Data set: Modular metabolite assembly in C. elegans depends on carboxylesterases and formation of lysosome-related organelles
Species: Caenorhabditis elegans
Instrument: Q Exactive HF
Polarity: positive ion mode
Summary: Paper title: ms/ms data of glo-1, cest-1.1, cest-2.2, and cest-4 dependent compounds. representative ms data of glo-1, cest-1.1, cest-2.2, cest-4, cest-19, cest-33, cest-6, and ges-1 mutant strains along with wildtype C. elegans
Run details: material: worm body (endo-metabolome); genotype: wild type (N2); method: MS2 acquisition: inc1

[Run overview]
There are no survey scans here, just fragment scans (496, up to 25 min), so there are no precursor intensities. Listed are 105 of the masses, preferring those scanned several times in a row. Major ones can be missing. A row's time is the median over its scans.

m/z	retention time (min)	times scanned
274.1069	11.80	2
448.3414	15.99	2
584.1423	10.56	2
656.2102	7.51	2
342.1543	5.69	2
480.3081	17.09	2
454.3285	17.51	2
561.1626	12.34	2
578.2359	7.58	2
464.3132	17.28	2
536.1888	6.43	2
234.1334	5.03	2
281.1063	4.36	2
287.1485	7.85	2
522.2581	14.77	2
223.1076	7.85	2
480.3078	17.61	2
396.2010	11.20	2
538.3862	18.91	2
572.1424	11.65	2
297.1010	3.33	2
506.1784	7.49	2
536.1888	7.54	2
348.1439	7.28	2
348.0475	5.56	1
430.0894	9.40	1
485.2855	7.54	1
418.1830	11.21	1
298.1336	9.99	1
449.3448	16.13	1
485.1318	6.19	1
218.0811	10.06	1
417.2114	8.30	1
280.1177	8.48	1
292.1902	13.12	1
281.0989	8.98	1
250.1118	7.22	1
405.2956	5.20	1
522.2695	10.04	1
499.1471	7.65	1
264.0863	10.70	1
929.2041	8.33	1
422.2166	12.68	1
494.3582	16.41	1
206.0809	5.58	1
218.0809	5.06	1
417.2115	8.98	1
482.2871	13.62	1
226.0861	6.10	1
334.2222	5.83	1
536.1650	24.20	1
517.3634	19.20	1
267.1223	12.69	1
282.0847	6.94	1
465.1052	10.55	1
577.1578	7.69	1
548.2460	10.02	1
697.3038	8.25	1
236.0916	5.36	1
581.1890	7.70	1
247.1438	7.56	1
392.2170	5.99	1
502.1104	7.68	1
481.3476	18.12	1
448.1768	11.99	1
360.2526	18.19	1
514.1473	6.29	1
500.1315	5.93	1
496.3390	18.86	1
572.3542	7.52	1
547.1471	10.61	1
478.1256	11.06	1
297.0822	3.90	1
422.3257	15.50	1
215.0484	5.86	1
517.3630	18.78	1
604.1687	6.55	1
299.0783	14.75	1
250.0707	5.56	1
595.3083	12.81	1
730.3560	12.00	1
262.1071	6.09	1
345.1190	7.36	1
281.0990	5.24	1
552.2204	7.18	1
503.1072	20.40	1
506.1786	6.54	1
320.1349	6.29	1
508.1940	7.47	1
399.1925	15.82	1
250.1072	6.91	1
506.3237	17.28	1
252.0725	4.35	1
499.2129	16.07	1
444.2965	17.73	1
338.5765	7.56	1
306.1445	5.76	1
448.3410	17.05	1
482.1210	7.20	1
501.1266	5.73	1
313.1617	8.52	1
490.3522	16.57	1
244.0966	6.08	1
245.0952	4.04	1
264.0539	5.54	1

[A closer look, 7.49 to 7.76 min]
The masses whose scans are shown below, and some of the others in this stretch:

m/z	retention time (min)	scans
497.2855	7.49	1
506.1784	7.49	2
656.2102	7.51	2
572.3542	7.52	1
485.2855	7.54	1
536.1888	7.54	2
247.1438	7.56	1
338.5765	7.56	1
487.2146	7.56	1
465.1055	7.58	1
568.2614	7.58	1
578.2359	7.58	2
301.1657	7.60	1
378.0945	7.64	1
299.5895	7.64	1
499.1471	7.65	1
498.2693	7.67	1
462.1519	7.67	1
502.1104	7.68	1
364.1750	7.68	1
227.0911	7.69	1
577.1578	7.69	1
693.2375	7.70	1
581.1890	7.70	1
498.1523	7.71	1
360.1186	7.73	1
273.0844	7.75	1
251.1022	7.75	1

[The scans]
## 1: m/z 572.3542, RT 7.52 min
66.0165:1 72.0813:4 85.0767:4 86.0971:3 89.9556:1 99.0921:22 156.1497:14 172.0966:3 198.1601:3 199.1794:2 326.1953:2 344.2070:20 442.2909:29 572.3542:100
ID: By mass alone: 156.1497 C8H18N3+, 99.0921 C5H11N2+, 86.0971 C5H12N+, 85.0767 C4H9N2+, 72.0813 C4H10N+.

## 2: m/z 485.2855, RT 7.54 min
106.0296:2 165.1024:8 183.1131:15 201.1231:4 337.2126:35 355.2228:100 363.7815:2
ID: Tentative formulas, best first: C24H41N2O8+, score 0.48.

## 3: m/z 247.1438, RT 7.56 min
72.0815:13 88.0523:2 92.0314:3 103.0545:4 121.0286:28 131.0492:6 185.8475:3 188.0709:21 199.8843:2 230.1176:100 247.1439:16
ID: Composition C14H19N2O2+; not identified further.
Peaks: 247.1439: C14H19N2O2+ (precursor); 230.1176: C14H16NO2+; 188.0709: C11H10NO2+; 131.0492: C9H7O+; 121.0286: C7H5O2+; 72.0815: C4H10N+

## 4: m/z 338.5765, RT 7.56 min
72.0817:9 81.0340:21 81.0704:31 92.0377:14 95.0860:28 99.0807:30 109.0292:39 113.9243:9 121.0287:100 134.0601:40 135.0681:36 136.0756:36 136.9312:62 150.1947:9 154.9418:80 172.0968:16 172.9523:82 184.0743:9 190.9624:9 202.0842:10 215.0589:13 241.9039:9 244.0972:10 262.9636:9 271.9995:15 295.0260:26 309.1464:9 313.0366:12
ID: By mass alone: 109.0292 C6H5O2+, 99.0807 C6H11O+, 95.0860 C7H11+, 81.0704 C6H9+, 81.0340 C5H5O+, 72.0817 C4H10N+.

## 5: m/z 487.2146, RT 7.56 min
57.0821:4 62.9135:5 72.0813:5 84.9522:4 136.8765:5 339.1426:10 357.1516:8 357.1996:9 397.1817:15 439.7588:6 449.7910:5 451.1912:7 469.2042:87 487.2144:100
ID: Tentative formulas, best first: C28H28FN4O3+, score 0.10. By mass alone: 72.0813 C4H10N+.

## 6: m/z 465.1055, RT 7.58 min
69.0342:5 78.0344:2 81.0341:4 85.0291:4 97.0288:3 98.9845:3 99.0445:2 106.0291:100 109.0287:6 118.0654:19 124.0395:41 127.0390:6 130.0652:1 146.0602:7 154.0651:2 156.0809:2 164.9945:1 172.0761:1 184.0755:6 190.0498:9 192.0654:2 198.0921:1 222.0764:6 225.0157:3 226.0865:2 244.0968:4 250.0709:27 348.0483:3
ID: By mass alone: 124.0395 C6H6NO2+, 118.0654 C8H8N+, 109.0287 C6H5O2+.

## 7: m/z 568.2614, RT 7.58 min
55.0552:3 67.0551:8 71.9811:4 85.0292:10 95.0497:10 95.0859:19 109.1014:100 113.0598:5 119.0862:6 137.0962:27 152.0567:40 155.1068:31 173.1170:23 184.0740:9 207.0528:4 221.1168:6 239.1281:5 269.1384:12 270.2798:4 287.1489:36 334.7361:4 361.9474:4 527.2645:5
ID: By mass alone: 119.0862 C9H11+, 109.1014 C8H13+, 95.0859 C7H11+, 95.0497 C6H7O+, 85.0292 C4H5O2+, 67.0551 C5H7+.

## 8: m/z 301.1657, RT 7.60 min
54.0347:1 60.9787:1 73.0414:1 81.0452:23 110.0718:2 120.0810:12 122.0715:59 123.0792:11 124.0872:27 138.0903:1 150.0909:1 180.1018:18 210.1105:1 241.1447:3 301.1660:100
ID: Ion C16H21N4O2+, likely [M]+ of C16H21N4O2; structure open.
Peaks: 301.1660: C16H21N4O2+ (precursor); 180.1018: C10H14NO2+; 124.0872: C6H10N3+; 123.0792: C6H9N3+•; 122.0715: C6H8N3+; 120.0810: C8H10N+; 81.0452: C4H5N2+
Possible structures for C16H21N4O2 [M]+ (probability): CC(=O)OCCc1ccc[n+](Cc2cnc(C)nc2N)c1C (in silico) (16%); none of these (84%)

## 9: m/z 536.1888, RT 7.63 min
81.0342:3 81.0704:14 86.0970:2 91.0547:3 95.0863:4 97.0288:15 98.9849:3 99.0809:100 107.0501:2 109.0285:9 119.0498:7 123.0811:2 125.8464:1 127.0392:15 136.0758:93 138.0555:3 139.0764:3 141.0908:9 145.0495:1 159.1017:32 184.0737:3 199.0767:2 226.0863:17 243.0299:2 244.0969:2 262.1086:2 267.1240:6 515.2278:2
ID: Tentative formulas, best first: C27H31NNaO9+, score 0.19. By mass alone: 127.0392 C6H7O3+, 109.0285 C6H5O2+, 99.0809 C6H11O+, 97.0288 C5H5O2+, 81.0704 C6H9+.

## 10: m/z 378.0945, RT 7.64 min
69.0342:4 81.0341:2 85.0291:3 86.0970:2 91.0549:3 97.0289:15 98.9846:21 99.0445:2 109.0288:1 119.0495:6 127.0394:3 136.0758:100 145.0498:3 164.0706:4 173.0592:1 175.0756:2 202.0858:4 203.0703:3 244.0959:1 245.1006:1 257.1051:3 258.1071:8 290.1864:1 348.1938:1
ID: Ion formula probably C14H21NO9P+.
Peaks: 164.0706: C9H10NO2+; 136.0758: C8H10NO+; 119.0495: C8H7O+; 98.9846: H4O4P+; 97.0289: C5H5O2+

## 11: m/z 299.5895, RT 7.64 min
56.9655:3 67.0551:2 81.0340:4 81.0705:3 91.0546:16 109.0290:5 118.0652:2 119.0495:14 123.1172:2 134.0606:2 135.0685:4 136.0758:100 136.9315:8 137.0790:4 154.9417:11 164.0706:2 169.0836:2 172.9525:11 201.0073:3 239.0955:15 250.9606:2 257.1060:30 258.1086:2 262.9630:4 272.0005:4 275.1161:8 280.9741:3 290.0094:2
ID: By mass alone: 91.0546 C7H7+. Often a marker: 91.0546 (benzyl or tropylium); isomers are possible.

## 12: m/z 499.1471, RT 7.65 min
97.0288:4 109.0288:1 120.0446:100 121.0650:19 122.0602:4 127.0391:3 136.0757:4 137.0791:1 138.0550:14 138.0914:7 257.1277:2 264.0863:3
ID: [M+H]+ of C21H27N2O10P; a weak lead is NCCc1ccc(OC2OC(CO)C(O)C(OP(=O)(O)O)C2OC(=O)c2ccccc2N)cc1 or something close to it.
Peaks: 138.0914: C8H12NO+; 138.0550: C7H8NO2+; 122.0602: C7H8NO+; 121.0650: C8H9O+; 120.0446: C7H6NO+
Possible structures for C21H27N2O10P [M+H]+ (probability): NCCc1ccc(OC2OC(CO)C(O)C(OP(=O)(O)O)C2OC(=O)c2ccccc2N)cc1 (41%); NCCc1ccc(OC2OC(COC(=O)c3ccccc3N)C(O)C(OP(=O)(O)O)C2O)cc1 (15%); none of these (44%)

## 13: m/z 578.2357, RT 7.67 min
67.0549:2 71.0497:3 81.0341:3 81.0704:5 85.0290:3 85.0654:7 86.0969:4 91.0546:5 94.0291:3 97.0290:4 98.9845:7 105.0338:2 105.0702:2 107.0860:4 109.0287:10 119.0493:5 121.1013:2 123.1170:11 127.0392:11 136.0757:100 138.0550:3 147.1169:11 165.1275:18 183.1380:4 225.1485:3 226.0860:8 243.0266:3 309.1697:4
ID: Tentative formulas, best first: C30H37NNaO9+, score 0.17. By mass alone: 147.1169 C11H15+, 127.0392 C6H7O3+, 123.1170 C9H15+, 109.0287 C6H5O2+, 85.0654 C5H9O+, 81.0704 C6H9+.

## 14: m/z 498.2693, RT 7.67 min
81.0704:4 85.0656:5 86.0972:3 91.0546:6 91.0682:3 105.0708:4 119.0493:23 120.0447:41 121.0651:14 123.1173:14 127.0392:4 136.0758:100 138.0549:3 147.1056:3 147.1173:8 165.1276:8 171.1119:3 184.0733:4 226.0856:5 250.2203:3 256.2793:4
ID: Ion formula probably C25H40NO9+.
Peaks: 165.1276: C11H17O+; 147.1173: C11H15+; 136.0758: C8H10NO+; 123.1173: C9H15+; 121.0651: C8H9O+; 120.0447: C7H6NO+; 119.0493: C8H7O+; 91.0546: C7H7+; 85.0656: C5H9O+; 81.0704: C6H9+

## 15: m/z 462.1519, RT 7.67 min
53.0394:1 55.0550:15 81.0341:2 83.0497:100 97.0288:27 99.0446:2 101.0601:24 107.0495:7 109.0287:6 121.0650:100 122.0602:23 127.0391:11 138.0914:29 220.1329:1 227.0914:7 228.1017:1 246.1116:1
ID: Tentative formulas, best first: C24H25NNaO7+, score 0.53; C22H28N3O4S2+, score 0.43. If right, neutral C24H25NO7, [M+Na]+. Under C24H25NNaO7+: assigned product ions: 227.0914 C11H15O5+, 138.0914 C8H12NO+, 127.0391 C6H7O3+, 122.0602 C7H8NO+, 121.0650 C8H9O+, 109.0287 C6H5O2+, 107.0495 C7H7O+, 101.0601 C5H9O2+, 97.0288 C5H5O2+, 83.0497 C5H7O+, 55.0550 C4H7+.

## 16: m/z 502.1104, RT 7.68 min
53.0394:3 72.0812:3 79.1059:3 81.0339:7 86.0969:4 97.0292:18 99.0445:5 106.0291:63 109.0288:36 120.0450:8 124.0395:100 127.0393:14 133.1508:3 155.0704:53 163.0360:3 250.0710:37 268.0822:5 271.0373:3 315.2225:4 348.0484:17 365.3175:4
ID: Tentative formulas, best first: C25H21NNaO9+, score 0.23. By mass alone: 127.0393 C6H7O3+, 124.0395 C6H6NO2+, 109.0288 C6H5O2+, 97.0292 C5H5O2+, 81.0339 C5H5O+.

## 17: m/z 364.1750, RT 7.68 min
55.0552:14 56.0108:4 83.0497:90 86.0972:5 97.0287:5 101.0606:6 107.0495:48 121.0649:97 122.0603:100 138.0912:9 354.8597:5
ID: Ion formula probably C19H26NO6+.
Peaks: 138.0912: C8H12NO+; 122.0603: C7H8NO+; 121.0649: C8H9O+; 107.0495: C7H7O+; 101.0606: C5H9O2+; 97.0287: C5H5O2+; 86.0972: C5H12N+; 83.0497: C5H7O+; 55.0552: C4H7+

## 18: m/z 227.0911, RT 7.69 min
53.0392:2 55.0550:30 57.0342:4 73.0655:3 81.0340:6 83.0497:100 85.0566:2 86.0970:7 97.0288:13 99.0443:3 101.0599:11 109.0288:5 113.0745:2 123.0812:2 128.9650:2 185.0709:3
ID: Composition C11H15O5+; not identified further.
Peaks: 109.0288: C6H5O2+; 101.0599: C5H9O2+; 97.0288: C5H5O2+; 83.0497: C5H7O+; 81.0340: C5H5O+; 55.0550: C4H7+

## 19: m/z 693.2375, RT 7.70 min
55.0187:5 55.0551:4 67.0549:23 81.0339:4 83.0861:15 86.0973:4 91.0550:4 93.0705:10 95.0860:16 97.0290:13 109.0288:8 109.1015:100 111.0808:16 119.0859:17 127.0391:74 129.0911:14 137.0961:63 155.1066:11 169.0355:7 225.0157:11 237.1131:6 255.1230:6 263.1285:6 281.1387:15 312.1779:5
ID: Tentative formulas, best first: C33H41O16+, score 0.66. If right, neutral C33H40O16, [M+H]+. Under C33H41O16+: assigned product ions: 281.1387 C15H21O5+, 263.1285 C15H19O4+, 255.1230 C13H19O5+, 237.1131 C13H17O4+, 169.0355 C4H9O7+, 155.1066 C9H15O2+, 137.0961 C9H13O+, 129.0911 C7H13O2+, 127.0391 C6H7O3+, 119.0859 C9H11+, 111.0808 C7H11O+, 109.1015 C8H13+, 109.0288 C6H5O2+, 97.0290 C5H5O2+, 95.0860 C7H11+, 93.0705 C7H9+, 83.0861 C6H11+, 67.0549 C5H7+, 55.0551 C4H7+, 55.0187 C3H3O+.

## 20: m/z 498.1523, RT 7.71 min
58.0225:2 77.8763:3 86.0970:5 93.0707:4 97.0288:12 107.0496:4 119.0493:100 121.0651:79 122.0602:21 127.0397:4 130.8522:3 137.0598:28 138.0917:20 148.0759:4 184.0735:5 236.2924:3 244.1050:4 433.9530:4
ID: Tentative formulas, best first: C27H25NNaO7+, score 0.54. If right, neutral C27H25NO7, [M+Na]+. Under C27H25NNaO7+: assigned product ions: 138.0917 C8H12NO+, 137.0598 C8H9O2+, 122.0602 C7H8NO+, 121.0651 C8H9O+, 119.0493 C8H7O+, 107.0496 C7H7O+, 97.0288 C5H5O2+, 93.0707 C7H9+, 86.0970 C5H12N+.

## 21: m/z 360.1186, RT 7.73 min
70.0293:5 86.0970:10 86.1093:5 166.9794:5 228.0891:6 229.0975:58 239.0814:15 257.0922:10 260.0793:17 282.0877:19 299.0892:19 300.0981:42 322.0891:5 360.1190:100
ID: Ion formula probably C17H18N3O6+.
Peaks: 360.1190: C17H18N3O6+ (precursor); 300.0981: C15H14N3O4+; 282.0877: C15H12N3O3+; 260.0793: C13H12N2O4+•; 257.0922: C14H13N2O3+; 229.0975: C13H13N2O2+; 86.0970: C5H12N+; 70.0293: C3H4NO+

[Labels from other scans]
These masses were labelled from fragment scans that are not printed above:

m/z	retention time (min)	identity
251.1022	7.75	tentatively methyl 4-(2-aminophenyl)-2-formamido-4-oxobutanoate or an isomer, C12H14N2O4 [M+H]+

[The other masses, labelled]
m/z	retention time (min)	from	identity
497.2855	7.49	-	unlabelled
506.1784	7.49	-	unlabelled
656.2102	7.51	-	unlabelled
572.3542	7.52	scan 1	unlabelled
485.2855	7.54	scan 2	unlabelled
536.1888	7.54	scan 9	unlabelled
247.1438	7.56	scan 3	C14H19N2O2+
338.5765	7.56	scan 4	unlabelled
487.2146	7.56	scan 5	unlabelled
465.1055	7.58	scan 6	unlabelled
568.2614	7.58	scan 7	unlabelled
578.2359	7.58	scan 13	unlabelled
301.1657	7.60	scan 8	probably C16H21N4O2 [M]+
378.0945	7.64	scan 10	tentatively C14H21NO9P+
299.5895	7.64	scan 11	unlabelled
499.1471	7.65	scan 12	tentatively NCCc1ccc(OC2OC(CO)C(O)C(OP(=O)(O)O)C2OC(=O)c2ccccc2N)cc1 or an isomer, C21H27N2O10P [M+H]+
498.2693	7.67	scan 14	tentatively C25H40NO9+
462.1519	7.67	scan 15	unlabelled
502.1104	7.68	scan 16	unlabelled
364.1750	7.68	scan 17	tentatively C19H26NO6+
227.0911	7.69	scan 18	C11H15O5+
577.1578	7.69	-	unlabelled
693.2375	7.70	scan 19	unlabelled
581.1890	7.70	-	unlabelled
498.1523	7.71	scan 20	unlabelled
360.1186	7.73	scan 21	tentatively C17H18N3O6+
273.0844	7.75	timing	probably [M+Na]+ of the molecule that gives 251.1022 (C12H14N2O4)

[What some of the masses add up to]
- At 7.75 min, 2 masses probably come from one molecule, tentatively methyl 4-(2-aminophenyl)-2-formamido-4-oxobutanoate or an isomer (C12H14N2O4): 251.1022 [M+H]+ and 273.0844 [M+Na]+.